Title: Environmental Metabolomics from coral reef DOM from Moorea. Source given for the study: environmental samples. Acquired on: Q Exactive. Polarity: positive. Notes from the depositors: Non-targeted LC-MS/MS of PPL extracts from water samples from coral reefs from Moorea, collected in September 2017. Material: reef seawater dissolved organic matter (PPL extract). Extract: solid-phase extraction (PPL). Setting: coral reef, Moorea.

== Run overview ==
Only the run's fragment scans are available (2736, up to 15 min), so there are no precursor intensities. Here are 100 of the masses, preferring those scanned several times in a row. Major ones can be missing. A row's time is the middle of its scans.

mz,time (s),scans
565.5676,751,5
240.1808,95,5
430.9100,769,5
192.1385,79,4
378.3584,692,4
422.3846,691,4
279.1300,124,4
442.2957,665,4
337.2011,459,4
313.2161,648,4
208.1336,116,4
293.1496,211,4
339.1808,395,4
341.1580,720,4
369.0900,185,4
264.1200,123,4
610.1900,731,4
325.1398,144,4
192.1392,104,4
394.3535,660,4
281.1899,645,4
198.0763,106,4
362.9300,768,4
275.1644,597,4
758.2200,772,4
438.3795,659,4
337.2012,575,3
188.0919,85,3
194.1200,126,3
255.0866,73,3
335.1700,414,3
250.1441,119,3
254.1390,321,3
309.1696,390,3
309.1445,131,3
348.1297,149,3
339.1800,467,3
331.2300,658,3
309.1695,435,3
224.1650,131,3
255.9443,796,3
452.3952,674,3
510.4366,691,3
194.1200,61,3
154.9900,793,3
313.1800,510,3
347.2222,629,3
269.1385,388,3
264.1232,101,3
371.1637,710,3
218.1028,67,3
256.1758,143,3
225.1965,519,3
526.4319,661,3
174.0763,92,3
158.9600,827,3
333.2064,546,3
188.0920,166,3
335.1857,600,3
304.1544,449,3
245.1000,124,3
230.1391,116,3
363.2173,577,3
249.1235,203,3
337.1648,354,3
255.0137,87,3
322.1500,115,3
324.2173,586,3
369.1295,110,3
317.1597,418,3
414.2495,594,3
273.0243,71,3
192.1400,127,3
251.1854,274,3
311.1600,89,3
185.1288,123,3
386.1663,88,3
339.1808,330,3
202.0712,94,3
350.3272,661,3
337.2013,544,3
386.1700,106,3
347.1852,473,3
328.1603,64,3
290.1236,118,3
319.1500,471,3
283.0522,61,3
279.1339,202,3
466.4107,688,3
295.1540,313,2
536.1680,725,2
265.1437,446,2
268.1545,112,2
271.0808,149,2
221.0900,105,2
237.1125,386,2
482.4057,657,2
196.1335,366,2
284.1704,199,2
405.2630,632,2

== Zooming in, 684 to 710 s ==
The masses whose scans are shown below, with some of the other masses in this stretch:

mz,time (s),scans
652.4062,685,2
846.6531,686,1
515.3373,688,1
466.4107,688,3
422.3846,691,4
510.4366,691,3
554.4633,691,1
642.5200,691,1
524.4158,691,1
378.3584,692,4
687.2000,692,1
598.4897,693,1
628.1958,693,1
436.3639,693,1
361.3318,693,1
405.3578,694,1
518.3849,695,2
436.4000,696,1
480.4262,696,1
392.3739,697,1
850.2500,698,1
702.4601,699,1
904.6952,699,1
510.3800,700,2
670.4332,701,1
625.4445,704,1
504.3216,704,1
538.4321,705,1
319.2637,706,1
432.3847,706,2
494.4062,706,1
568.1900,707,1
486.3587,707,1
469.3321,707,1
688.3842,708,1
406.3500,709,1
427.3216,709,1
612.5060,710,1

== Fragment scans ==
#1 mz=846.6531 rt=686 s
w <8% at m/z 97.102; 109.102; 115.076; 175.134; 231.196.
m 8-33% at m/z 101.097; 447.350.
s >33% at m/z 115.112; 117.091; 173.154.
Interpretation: C43H92NO14+; most likely C43H88O14 as [M+NH4]+. No structure assigned. Likely class: Organooxygen compounds.
Fragment ions: 231.196 = C13H27O3+ | 175.134 = C9H19O3+ | 173.154 = C10H21O2+ | 117.091 = C6H13O2+ | 115.112 = C7H15O+ | 115.076 = C6H11O2+ | 101.097 = C6H13O+
Candidates for C43H88O14 [M+NH4]+, with the chance of each: CCCCOCC(C)OCC(C)OCC(C)OCC(C)OCC(C)OCC(C)OCC(C)OCC(C)OCC(C)OCC(C)OCC(C)OCC(C)OCC(C)O (in silico) (0.17) | CCCCOC(C)COC(C)COC(C)COC(C)COC(C)COC(C)COC(C)COC(C)COC(C)COC(C)COC(C)COC(C)COC(C)CO (0.09) | something else (0.74)

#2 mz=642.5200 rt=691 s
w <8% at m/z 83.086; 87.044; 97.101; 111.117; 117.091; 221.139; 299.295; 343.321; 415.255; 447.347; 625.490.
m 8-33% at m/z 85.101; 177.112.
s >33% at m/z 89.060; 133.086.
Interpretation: Small ions: 133.086 C6H13O3+, 117.091 C6H13O2+, 97.101 C7H13+, 89.060 C4H9O2+, 87.044 C4H7O2+, 85.101 C6H13+.

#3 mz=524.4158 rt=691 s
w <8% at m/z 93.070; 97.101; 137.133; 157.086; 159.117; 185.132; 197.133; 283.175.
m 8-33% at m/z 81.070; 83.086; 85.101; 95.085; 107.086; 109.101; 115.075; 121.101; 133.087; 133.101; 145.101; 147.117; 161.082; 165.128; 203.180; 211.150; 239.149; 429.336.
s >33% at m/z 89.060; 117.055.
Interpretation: C27H58NO8+; most likely C27H54O8 as [M+NH4]+. No structure assigned. This scan alone may not settle the call.
Fragment ions: 283.175 = C12H27O7+ | 239.149 = C10H23O6+ | 203.180 = C15H23+ | 197.133 = C15H17+ | 185.132 = C14H17+ | 165.128 = C11H17O+ | 161.082 = C7H13O4+ | 159.117 = C12H15+ | 157.086 = C8H13O3+ | 147.117 = C11H15+ | 137.133 = C10H17+ | 133.101 = C10H13+ | 121.101 = C9H13+ | 117.055 = C5H9O3+ | 115.075 = C6H11O2+ | 109.101 = C8H13+ | 107.086 = C8H11+ | 97.101 = C7H13+ | 95.085 = C7H11+ | 93.070 = C7H9+ | 85.101 = C6H13+ | 83.086 = C6H11+ | 81.070 = C6H9+

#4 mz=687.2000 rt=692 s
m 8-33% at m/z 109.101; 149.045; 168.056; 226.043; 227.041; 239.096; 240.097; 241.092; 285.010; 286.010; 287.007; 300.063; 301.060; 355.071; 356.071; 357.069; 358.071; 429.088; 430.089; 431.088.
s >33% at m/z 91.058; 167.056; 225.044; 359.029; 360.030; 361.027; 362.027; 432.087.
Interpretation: Small ions: 149.045 C5H9O5+, 109.101 C8H13+.

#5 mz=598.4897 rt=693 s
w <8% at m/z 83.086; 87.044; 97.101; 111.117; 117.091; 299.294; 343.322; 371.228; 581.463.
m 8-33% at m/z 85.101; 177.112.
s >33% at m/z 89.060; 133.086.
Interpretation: Tentatively CCCCCCCCCCCCCCCOCCOCCOCCOCCOCCOCCOCCOCCO or a related isomer (C31H64O9, [M+NH4]+). Likely class: Organooxygen compounds.
Fragment ions: 581.463 = C31H65O9+ loss of NH3 | 371.228 = C16H35O9+ | 299.294 = C19H39O2+ | 117.091 = C6H13O2+ | 97.101 = C7H13+ | 87.044 = C4H7O2+ | 85.101 = C6H13+ | 83.086 = C6H11+

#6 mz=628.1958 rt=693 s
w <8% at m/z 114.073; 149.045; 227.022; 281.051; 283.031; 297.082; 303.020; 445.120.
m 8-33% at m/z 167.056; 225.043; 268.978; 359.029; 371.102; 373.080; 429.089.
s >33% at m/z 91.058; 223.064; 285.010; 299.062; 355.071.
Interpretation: Likely siloxane background ion.

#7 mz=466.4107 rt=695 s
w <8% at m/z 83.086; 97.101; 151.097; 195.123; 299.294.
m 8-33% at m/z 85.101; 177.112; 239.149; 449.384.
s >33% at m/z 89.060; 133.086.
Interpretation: Tentatively CCCCCCCCCCCCCCCOCCOCCOCCOCCOCCO or a related isomer (C25H52O6, [M+NH4]+). Likely class: Organooxygen compounds.
Fragment ions: 449.384 = C25H53O6+ loss of NH3 | 239.149 = C10H23O6+ | 151.097 = C6H15O4+ | 97.101 = C7H13+ | 85.101 = C6H13+

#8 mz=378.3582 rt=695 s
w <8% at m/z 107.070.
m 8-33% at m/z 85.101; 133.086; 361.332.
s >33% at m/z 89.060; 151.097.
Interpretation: Tentatively 2-[2-(2-pentadecoxyethoxy)ethoxy]ethanol, CCCCCCCCCCCCCCCOCCOCCOCCO or a related isomer (C21H44O4, [M+NH4]+). Likely class: Organooxygen compounds.
Fragment ions: 361.332 = C21H45O4+ loss of NH3 | 151.097 = C6H15O4+ | 107.070 = C4H11O3+ | 85.101 = C6H13+

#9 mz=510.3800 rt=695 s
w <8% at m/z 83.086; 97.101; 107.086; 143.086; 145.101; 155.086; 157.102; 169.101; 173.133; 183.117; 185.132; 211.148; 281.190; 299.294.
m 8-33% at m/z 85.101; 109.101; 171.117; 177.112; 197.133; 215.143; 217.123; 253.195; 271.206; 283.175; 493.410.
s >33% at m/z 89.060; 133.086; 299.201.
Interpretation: Ion formula probably C29H52NO6+. This scan alone may not settle the call.
Fragment ions: 271.206 = C19H27O+ | 253.195 = C19H25+ | 217.123 = C14H17O2+ | 215.143 = C15H19O+ | 211.148 = C16H19+ | 197.133 = C15H17+ | 185.132 = C14H17+ | 183.117 = C14H15+ | 173.133 = C13H17+ | 171.117 = C13H15+ | 169.101 = C13H13+ | 157.102 = C12H13+ | 155.086 = C12H11+ | 143.086 = C11H11+ | 109.101 = C8H13+ | 107.086 = C8H11+ | 97.101 = C7H13+ | 85.101 = C6H13+ | 83.086 = C6H11+

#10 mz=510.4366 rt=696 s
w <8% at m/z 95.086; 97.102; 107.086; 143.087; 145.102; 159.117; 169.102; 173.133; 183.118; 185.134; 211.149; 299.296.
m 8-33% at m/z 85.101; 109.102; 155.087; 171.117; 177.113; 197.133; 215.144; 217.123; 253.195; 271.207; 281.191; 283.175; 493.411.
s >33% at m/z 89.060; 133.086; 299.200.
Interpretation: C27H60NO7+; most likely C27H56O7 as [M+NH4]+. No structure assigned. This scan alone may not settle the call.
Fragment ions: 493.411 = C27H57O7+ loss of NH3 | 283.175 = C12H27O7+ | 271.207 = C19H27O+ | 253.195 = C19H25+ | 215.144 = C15H19O+ | 211.149 = C16H19+ | 197.133 = C15H17+ | 183.118 = C14H15+ | 173.133 = C13H17+ | 171.117 = C13H15+ | 169.102 = C13H13+ | 159.117 = C12H15+ | 155.087 = C12H11+ | 143.087 = C11H11+ | 109.102 = C8H13+ | 97.102 = C7H13+ | 85.101 = C6H13+
Candidates for C27H56O7 [M+NH4]+, with the chance of each: CCCCCCCCCCCCCCCOCCOCCOCCOCCOCCOCCO (0.41) | something else (0.59)

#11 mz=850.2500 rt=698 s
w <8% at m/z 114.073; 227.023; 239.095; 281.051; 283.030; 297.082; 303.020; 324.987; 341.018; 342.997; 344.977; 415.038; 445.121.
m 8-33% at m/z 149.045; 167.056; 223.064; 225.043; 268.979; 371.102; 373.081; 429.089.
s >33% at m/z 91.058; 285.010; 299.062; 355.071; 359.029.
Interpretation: Likely siloxane background ion.

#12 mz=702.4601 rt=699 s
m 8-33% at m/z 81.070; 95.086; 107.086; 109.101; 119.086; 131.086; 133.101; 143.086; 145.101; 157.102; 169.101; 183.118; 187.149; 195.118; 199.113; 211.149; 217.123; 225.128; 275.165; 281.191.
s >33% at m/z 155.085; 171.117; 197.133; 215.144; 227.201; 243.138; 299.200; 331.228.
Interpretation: Small ions: 171.117 C13H15+, 169.101 C13H13+, 155.085 C12H11+, 133.101 C10H13+, 119.086 C9H11+, 109.101 C8H13+, 107.086 C8H11+, 95.086 C7H11+, 81.070 C6H9+.

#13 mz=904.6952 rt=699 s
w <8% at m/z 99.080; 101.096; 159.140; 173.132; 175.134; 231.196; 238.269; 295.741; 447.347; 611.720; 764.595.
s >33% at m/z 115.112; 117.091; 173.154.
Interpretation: Ion formula probably C46H98NO15+.
Fragment ions: 447.347 = C28H47O4+ | 231.196 = C13H27O3+ | 175.134 = C9H19O3+ | 173.154 = C10H21O2+ | 117.091 = C6H13O2+ | 115.112 = C7H15O+ | 101.096 = C6H13O+ | 99.080 = C6H11O+
Candidates for C46H94O15 [M+NH4]+, with the chance of each: CCCCOCC(C)OCC(C)OCC(C)OCC(C)OCC(C)OCC(C)OCC(C)OCC(C)OCC(C)OCC(C)OCC(C)OCC(C)OCC(C)OCC(C)O (0.43) | CCCCOC(C)COC(C)COC(C)COC(C)COC(C)COC(C)COC(C)COC(C)COC(C)COC(C)COC(C)COC(C)COC(C)COC(C)CO (0.09) | something else (0.48)

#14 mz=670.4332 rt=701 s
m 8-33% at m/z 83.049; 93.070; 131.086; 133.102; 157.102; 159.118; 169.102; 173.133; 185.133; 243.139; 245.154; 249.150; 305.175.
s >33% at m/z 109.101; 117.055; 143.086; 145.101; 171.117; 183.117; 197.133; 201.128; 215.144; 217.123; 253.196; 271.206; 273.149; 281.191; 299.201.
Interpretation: Ion formula probably C39H60NO8+.
Fragment ions: 305.175 = C18H25O4+ | 299.201 = C20H27O2+ | 281.191 = C20H25O+ | 273.149 = C17H21O3+ | 271.206 = C19H27O+ | 253.196 = C19H25+ | 249.150 = C15H21O3+ | 245.154 = C16H21O2+ | 243.139 = C16H19O2+ | 217.123 = C14H17O2+ | 215.144 = C15H19O+ | 201.128 = C14H17O+ | 197.133 = C15H17+ | 185.133 = C14H17+ | 183.117 = C14H15+ | 173.133 = C13H17+ | 171.117 = C13H15+ | 169.102 = C13H13+ | 159.118 = C12H15+ | 157.102 = C12H13+ | 143.086 = C11H11+ | 133.102 = C10H13+ | 117.055 = C5H9O3+ | 109.101 = C8H13+ | 93.070 = C7H9+ | 83.049 = C5H7O+

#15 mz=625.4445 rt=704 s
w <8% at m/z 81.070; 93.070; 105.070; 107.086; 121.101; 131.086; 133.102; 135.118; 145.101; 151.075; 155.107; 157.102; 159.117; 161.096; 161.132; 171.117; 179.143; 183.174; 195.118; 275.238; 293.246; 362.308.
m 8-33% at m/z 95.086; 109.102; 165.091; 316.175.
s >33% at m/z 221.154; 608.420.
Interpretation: Ion formula probably C34H61N2O8+. This scan alone may not settle the call.
Fragment ions: 316.175 = C15H26NO6+ | 275.238 = C19H31O+ | 221.154 = C14H21O2+ | 183.174 = C12H23O+ | 179.143 = C12H19O+ | 171.117 = C13H15+ | 165.091 = C10H13O2+ | 161.132 = C12H17+ | 161.096 = C11H13O+ | 159.117 = C12H15+ | 157.102 = C12H13+ | 155.107 = C9H15O2+ | 135.118 = C10H15+ | 133.102 = C10H13+ | 121.101 = C9H13+ | 109.102 = C8H13+ | 107.086 = C8H11+ | 105.070 = C8H9+ | 95.086 = C7H11+ | 93.070 = C7H9+ | 81.070 = C6H9+

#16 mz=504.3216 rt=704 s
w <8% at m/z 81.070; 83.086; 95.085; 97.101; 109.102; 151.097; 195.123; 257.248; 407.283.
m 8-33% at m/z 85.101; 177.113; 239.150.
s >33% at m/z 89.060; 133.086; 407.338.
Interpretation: Likely C12-alkyl-5-ethoxy-sulfate, CCCCCCCCCCCCOCCOCCOCCOCCOCCOS(=O)(=O)O or a close isomer (C22H46O9S, [M+NH4]+). Likely class: Organic sulfuric acids and derivatives.
Fragment ions: 407.338 = C22H47O6+ loss of H3NO3S | 257.248 = C16H33O2+ | 239.150 = C10H23O6+ | 177.113 = C8H17O4+ | 133.086 = C6H13O3+ | 109.102 = C8H13+ | 89.060 = C4H9O2+ | 85.101 = C6H13+

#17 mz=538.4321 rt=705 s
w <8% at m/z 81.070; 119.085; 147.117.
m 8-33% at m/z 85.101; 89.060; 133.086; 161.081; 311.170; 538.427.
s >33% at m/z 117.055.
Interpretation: Likely CCCCCCCCCCCCCCCOCCOCCOCCOCCOCCOCC(=O)OC or a close isomer (C28H56O8, [M+NH4]+). Likely class: Carboxylic acids and derivatives.
Fragment ions: 538.427 = C28H60NO8+ (precursor) | 311.170 = C13H27O8+ | 161.081 = C7H13O4+ | 117.055 = C5H9O3+ | 85.101 = C6H13+

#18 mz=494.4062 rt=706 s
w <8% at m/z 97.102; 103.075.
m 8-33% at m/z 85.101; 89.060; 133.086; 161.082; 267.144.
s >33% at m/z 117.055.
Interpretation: Tentatively CCCCCCCCCCCCCCCOCCOCCOCCOCCOCC(=O)OC or a related isomer (C26H52O7, [M+NH4]+). Likely class: Carboxylic acids and derivatives.
Fragment ions: 267.144 = C11H23O7+ | 161.082 = C7H13O4+ | 117.055 = C5H9O3+ | 103.075 = C5H11O2+ | 85.101 = C6H13+

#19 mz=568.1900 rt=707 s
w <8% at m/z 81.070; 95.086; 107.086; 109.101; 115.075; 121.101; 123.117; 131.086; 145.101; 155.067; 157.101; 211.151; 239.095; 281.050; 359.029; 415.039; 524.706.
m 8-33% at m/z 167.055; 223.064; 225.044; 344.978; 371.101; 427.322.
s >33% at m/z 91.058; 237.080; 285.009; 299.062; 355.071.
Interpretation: Likely siloxane background ion.

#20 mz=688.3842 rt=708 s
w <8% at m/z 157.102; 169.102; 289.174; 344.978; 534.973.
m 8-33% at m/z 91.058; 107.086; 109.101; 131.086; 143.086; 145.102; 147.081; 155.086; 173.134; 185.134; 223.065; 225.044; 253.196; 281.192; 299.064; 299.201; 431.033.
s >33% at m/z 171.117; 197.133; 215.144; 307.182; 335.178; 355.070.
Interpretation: Small ions: 171.117 C13H15+, 169.102 C13H13+, 155.086 C12H11+, 109.101 C8H13+, 107.086 C8H11+.

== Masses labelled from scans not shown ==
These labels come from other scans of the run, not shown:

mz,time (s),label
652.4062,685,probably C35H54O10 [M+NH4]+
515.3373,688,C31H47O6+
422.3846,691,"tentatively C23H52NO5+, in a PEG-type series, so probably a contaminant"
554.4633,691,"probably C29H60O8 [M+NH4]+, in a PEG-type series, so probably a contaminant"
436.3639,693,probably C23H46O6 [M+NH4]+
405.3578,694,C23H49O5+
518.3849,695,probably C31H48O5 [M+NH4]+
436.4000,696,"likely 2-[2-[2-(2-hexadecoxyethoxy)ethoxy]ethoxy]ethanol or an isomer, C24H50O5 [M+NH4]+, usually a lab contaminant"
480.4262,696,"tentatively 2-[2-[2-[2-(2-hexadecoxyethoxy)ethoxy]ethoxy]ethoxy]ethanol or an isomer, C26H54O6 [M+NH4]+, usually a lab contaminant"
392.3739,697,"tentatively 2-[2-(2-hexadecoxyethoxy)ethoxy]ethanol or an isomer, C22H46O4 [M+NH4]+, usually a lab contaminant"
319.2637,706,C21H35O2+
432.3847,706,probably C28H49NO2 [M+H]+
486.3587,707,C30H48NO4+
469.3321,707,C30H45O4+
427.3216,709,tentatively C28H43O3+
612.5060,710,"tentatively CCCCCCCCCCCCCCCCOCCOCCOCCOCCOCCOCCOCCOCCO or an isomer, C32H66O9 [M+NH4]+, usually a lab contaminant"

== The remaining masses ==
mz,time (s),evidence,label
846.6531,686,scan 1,probably C43H88O14 [M+NH4]+
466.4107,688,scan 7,"tentatively CCCCCCCCCCCCCCCOCCOCCOCCOCCOCCO or an isomer, C25H52O6 [M+NH4]+, usually a lab contaminant"
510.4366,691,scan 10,"probably C27H56O7 [M+NH4]+, in a PEG-type series, so probably a contaminant"
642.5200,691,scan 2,unknown
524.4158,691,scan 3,probably C27H54O8 [M+NH4]+
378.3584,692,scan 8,"tentatively 2-[2-(2-pentadecoxyethoxy)ethoxy]ethanol or an isomer, C21H44O4 [M+NH4]+, usually a lab contaminant"
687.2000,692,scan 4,unknown
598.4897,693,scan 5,"tentatively CCCCCCCCCCCCCCCOCCOCCOCCOCCOCCOCCOCCOCCO or an isomer, C31H64O9 [M+NH4]+, usually a lab contaminant"
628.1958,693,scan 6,probably a siloxane background ion
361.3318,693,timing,"probably [M+H]+ of the molecule that gives 378.3584 (tentatively 2-[2-(2-pentadecoxyethoxy)ethoxy]ethanol or an isomer), usually a lab contaminant"
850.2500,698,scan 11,probably a siloxane background ion
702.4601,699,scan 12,unknown
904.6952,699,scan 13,tentatively C46H98NO15+
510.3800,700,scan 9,tentatively C29H52NO6+
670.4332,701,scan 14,tentatively C39H60NO8+
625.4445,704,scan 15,tentatively C34H61N2O8+
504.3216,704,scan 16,"likely C12-alkyl-5-ethoxy-sulfate or an isomer, C22H46O9S [M+NH4]+, usually a lab contaminant"
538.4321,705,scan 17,"likely CCCCCCCCCCCCCCCOCCOCCOCCOCCOCCOCC(=O)OC or an isomer, C28H56O8 [M+NH4]+, usually a lab contaminant"
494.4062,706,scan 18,"tentatively CCCCCCCCCCCCCCCOCCOCCOCCOCCOCC(=O)OC or an isomer, C26H52O7 [M+NH4]+, usually a lab contaminant"
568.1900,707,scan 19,probably a siloxane background ion
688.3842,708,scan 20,unknown
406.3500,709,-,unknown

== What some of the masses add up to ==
- At 692 s, 2 masses probably come from one molecule, tentatively 2-[2-(2-pentadecoxyethoxy)ethoxy]ethanol or an isomer (C21H44O4), usually a lab contaminant: 378.3584 [M+NH4]+ and 361.3318 [M+H]+.